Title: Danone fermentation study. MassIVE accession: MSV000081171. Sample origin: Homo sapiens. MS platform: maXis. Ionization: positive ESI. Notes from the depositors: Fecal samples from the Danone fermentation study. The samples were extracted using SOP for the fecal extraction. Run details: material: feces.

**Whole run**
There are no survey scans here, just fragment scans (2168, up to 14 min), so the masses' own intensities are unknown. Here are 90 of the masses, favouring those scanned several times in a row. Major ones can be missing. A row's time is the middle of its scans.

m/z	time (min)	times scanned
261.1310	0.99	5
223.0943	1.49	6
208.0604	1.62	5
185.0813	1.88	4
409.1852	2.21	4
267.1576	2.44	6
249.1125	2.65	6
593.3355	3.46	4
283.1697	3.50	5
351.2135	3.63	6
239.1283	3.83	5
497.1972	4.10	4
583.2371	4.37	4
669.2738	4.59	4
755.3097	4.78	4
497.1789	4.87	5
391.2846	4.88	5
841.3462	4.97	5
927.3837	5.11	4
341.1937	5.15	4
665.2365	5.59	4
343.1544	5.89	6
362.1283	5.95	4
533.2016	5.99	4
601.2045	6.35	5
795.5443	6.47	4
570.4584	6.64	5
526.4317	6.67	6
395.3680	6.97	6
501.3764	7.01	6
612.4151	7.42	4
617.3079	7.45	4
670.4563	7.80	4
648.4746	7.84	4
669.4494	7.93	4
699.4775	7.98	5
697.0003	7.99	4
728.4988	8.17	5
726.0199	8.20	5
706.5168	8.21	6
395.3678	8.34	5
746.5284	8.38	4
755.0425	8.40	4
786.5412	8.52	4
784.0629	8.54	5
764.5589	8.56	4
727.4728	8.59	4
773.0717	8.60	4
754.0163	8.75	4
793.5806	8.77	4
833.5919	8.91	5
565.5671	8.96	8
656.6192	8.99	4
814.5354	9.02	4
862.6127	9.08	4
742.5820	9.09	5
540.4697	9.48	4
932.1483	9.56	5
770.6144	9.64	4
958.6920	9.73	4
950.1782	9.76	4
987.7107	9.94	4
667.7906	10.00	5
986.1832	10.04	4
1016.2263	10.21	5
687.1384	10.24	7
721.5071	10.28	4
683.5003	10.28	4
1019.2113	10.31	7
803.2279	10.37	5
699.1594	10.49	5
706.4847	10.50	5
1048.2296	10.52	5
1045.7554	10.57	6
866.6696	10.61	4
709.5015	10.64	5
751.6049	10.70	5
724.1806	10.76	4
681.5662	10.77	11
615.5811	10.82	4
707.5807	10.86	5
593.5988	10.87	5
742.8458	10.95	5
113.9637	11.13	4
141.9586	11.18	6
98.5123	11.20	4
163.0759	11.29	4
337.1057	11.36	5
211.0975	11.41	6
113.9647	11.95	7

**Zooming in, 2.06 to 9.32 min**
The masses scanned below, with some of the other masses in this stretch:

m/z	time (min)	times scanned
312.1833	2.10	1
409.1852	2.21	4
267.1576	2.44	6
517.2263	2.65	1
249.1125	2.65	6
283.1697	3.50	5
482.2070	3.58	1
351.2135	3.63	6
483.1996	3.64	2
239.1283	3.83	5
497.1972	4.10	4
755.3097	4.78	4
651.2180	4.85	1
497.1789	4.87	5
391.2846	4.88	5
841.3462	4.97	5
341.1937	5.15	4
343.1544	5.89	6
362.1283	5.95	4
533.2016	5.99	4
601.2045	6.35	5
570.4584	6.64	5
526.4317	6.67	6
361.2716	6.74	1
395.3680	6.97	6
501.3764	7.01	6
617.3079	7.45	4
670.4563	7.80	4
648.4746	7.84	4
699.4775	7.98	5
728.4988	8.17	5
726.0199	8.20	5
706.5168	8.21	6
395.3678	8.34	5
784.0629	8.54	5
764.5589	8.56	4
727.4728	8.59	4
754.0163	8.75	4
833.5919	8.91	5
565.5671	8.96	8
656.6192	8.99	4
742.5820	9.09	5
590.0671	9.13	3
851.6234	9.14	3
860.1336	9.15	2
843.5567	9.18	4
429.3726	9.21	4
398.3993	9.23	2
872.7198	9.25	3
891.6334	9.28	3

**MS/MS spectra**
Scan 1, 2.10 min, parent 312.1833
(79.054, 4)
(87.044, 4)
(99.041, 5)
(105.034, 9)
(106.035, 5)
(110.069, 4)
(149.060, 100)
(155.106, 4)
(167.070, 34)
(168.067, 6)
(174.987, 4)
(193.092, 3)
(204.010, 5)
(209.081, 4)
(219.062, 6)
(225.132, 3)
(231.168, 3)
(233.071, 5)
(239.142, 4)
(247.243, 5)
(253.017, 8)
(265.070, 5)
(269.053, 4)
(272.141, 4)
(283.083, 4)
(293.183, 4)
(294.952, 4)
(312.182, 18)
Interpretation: Formula candidates: C13H30NO5S+, score 0.11. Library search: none.

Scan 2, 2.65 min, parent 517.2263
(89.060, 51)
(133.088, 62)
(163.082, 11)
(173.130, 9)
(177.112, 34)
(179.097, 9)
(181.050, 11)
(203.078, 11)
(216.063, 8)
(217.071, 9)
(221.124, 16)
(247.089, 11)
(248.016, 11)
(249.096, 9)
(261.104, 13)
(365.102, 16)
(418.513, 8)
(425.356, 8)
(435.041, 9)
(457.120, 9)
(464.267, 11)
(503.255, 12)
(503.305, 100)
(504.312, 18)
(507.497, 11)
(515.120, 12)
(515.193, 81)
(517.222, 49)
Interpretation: By mass alone: 89.060 C4H9O2+. No confident formula. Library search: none.

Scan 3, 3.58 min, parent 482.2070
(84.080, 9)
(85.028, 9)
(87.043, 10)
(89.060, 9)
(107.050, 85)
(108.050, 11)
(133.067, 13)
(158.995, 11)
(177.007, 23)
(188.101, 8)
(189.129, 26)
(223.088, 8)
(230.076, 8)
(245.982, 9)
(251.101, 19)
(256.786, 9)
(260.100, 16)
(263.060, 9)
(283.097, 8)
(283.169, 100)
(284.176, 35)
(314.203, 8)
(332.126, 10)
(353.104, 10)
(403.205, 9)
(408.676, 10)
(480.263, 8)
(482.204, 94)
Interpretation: By mass alone: 107.050 C7H7O+, 89.060 C4H9O2+, 85.028 C4H5O2+, 84.080 C5H10N+. No confident formula. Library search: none.

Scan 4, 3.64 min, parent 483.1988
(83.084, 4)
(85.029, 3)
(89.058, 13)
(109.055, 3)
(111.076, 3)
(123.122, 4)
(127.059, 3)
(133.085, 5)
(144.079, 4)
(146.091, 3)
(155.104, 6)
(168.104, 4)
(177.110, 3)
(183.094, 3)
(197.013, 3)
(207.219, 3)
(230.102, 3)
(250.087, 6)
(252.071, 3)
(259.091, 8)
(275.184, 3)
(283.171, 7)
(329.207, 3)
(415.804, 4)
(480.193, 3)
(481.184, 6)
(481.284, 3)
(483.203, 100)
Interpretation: By mass alone: 85.029 C4H5O2+. No confident formula. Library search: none.

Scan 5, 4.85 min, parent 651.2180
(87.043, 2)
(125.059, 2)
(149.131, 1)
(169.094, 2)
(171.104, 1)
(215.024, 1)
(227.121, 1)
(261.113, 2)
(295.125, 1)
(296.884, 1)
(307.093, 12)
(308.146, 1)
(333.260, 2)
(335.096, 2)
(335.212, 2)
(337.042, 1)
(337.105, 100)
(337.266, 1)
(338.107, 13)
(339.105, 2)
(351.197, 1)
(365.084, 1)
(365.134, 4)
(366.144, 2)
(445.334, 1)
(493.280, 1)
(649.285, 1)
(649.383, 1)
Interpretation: Best ion formula, uncertain: C36H36NaO10+. (p = 0.62)

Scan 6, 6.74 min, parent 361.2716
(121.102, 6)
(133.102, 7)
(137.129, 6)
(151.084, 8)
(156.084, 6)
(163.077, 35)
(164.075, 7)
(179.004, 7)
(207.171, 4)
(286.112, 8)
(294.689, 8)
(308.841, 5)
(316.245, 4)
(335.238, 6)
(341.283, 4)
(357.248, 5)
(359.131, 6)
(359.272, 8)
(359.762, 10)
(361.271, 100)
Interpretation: By mass alone: 133.102 C10H13+, 121.102 C9H13+. No confident formula. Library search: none.

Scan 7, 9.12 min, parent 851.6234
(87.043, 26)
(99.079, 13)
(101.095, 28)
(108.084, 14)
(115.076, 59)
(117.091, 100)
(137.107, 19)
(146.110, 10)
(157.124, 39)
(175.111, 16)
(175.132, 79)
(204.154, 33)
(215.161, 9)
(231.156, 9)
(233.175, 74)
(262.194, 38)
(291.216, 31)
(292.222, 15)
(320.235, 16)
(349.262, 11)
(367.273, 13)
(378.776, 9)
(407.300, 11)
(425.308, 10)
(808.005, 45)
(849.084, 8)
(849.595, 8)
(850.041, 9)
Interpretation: By mass alone: 137.107 C8H13N2+, 117.091 C6H13O2+, 115.076 C6H11O2+, 87.043 C4H7O2+. No confident formula. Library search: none.

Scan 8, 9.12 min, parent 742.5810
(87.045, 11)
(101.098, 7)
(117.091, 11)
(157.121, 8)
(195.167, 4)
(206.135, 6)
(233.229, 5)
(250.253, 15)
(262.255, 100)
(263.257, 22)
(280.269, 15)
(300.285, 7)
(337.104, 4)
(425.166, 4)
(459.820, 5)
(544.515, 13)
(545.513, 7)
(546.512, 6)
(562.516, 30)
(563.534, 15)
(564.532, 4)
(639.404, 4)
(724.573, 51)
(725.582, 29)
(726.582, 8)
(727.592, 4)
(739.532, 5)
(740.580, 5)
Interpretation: Mass differences fit H2O to 724.573, C6H12O6 to 562.516. The ion is C42H80NO9+. This scan alone may not settle the call.

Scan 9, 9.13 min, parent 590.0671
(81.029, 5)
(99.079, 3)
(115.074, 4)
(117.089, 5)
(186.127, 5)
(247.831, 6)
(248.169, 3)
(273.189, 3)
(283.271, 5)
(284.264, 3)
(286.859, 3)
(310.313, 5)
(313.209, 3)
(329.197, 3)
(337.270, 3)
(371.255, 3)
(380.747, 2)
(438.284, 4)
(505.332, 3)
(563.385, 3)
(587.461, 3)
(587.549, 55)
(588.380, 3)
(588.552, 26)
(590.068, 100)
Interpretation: Likely inorganic or metal-containing ion. (p = 0.80)

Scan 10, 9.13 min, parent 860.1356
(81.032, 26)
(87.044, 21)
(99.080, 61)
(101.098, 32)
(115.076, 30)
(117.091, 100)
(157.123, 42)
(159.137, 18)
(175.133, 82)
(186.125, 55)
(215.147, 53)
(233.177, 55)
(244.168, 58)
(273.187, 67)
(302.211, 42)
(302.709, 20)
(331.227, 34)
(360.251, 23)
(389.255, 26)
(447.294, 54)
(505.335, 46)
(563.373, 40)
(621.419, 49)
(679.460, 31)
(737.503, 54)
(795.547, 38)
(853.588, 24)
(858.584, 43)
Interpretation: By mass alone: 157.123 C9H17O2+, 117.091 C6H13O2+, 115.076 C6H11O2+, 87.044 C4H7O2+. No confident formula. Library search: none.

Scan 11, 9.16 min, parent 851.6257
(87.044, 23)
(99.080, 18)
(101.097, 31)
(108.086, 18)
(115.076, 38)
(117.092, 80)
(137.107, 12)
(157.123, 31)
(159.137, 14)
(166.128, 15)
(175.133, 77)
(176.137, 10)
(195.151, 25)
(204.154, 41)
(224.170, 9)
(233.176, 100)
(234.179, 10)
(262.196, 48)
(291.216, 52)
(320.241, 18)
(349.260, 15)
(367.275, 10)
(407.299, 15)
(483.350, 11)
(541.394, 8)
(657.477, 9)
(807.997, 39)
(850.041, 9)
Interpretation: By mass alone: 157.123 C9H17O2+, 117.092 C6H13O2+, 115.076 C6H11O2+, 101.097 C6H13O+, 87.044 C4H7O2+. No confident formula. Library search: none.

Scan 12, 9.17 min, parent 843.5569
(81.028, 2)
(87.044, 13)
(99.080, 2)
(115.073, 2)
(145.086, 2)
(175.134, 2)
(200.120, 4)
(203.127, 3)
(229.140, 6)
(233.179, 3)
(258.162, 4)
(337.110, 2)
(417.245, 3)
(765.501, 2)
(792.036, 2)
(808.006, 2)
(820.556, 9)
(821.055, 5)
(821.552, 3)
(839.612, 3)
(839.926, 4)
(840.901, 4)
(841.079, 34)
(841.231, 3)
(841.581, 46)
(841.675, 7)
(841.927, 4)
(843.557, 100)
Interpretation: By mass alone: 145.086 C7H13O3+, 87.044 C4H7O2+. No confident formula. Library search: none.

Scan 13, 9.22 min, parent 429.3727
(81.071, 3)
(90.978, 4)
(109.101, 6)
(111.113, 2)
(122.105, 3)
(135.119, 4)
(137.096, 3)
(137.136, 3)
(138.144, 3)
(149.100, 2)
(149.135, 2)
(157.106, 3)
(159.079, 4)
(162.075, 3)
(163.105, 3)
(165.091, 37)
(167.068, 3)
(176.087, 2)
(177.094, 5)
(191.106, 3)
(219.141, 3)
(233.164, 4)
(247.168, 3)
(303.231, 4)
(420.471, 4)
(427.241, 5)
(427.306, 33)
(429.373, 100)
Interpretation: Fragment formulas: 165.091 C10H13O2+, 109.101 C8H13+. The ion is C29H49O2+.

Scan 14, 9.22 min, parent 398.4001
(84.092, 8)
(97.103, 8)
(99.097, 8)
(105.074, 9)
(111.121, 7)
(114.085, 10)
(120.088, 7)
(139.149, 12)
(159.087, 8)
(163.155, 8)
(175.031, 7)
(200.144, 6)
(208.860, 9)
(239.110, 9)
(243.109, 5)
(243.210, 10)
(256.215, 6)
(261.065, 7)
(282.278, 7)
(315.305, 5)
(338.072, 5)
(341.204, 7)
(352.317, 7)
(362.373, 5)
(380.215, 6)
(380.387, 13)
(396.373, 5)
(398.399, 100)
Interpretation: Best ion formula, uncertain: C25H52NO2+.

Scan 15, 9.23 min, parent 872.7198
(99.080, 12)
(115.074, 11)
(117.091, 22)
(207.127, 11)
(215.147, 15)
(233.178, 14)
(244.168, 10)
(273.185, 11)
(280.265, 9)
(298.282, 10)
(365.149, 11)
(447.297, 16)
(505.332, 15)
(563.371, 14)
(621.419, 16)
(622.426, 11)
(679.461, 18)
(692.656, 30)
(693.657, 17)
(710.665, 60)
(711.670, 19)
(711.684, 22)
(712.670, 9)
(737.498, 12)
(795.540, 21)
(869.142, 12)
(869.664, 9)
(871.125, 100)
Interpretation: Mass differences fit C6H10O5 to 710.665, C6H12O6 to 692.656. Assigned ions: 710.665 C44H88NO5+, 692.656 C44H86NO4+. Best ion formula, uncertain: C50H98NO10+.

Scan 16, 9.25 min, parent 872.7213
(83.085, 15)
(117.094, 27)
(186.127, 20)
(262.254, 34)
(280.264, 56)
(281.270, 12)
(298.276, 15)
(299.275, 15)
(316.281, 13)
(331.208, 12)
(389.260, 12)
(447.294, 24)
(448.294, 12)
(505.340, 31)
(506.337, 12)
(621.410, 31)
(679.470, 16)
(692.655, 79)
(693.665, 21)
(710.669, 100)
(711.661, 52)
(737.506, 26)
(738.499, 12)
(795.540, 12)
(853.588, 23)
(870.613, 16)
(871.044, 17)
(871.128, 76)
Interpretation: Mass differences fit C6H10O5 to 710.669, C6H12O6 to 692.655. Assigned ions: 710.669 C44H88NO5+, 692.655 C44H86NO4+, 280.264 C18H34NO+, 262.254 C18H32N+. Likely the lipid HexCer 44:1;O4 (C50H97NO10, [M+H]+).

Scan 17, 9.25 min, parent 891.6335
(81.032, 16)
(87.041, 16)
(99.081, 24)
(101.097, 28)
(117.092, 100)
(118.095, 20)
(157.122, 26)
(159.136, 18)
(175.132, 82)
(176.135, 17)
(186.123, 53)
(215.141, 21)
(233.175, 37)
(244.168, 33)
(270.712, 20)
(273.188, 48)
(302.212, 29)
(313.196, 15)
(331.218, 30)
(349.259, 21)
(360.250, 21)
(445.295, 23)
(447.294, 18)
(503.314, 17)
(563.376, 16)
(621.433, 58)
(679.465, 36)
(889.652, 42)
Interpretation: By mass alone: 101.097 C6H13O+, 99.081 C6H11O+. No confident formula. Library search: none.

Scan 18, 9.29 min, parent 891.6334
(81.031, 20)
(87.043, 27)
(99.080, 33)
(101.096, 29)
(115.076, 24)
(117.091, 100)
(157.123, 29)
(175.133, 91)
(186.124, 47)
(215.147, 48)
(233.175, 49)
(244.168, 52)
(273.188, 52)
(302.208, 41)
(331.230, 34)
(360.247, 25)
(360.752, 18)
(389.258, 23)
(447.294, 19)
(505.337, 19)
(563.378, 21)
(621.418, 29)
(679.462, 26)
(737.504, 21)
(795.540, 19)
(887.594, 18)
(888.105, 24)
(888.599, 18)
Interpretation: By mass alone: 157.123 C9H17O2+, 115.076 C6H11O2+, 87.043 C4H7O2+. No confident formula. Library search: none.

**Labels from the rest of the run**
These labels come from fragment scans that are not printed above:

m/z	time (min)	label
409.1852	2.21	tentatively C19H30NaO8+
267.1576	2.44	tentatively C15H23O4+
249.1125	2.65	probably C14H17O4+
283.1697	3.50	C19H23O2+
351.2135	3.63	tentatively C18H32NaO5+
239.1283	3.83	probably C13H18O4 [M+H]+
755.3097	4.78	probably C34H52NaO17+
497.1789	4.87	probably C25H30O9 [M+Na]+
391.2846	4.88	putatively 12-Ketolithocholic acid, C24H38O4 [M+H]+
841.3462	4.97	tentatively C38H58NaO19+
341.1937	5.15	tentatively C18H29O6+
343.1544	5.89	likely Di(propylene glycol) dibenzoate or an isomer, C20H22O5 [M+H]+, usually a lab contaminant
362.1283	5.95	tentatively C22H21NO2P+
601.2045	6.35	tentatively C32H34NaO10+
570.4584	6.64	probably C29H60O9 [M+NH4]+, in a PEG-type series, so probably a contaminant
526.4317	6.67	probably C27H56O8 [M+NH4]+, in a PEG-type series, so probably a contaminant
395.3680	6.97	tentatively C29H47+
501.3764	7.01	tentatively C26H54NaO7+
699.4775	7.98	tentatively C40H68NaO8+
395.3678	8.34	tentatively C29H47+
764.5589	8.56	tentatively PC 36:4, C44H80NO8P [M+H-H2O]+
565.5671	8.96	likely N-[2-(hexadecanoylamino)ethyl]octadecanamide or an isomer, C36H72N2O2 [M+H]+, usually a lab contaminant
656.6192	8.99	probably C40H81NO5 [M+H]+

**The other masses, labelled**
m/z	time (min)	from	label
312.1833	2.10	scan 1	unlabelled
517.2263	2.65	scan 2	unlabelled
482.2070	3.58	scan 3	unlabelled
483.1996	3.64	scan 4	unlabelled
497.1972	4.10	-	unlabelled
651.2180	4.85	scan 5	tentatively C36H36NaO10+
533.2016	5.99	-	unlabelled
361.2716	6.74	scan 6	unlabelled
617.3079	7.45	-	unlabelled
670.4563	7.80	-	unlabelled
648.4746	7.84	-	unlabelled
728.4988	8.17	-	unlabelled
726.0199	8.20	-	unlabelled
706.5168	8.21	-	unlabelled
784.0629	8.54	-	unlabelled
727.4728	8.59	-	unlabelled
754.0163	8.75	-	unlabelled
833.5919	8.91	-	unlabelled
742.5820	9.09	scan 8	probably C42H80NO9+
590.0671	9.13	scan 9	probably an inorganic or metal-containing ion
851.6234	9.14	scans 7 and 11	unlabelled
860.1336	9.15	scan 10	unlabelled
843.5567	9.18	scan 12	unlabelled
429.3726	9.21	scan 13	probably C29H49O2+
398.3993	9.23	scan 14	tentatively C25H52NO2+
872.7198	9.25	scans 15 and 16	likely HexCer 44:1;O4, C50H97NO10 [M+H]+
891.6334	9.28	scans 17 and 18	unlabelled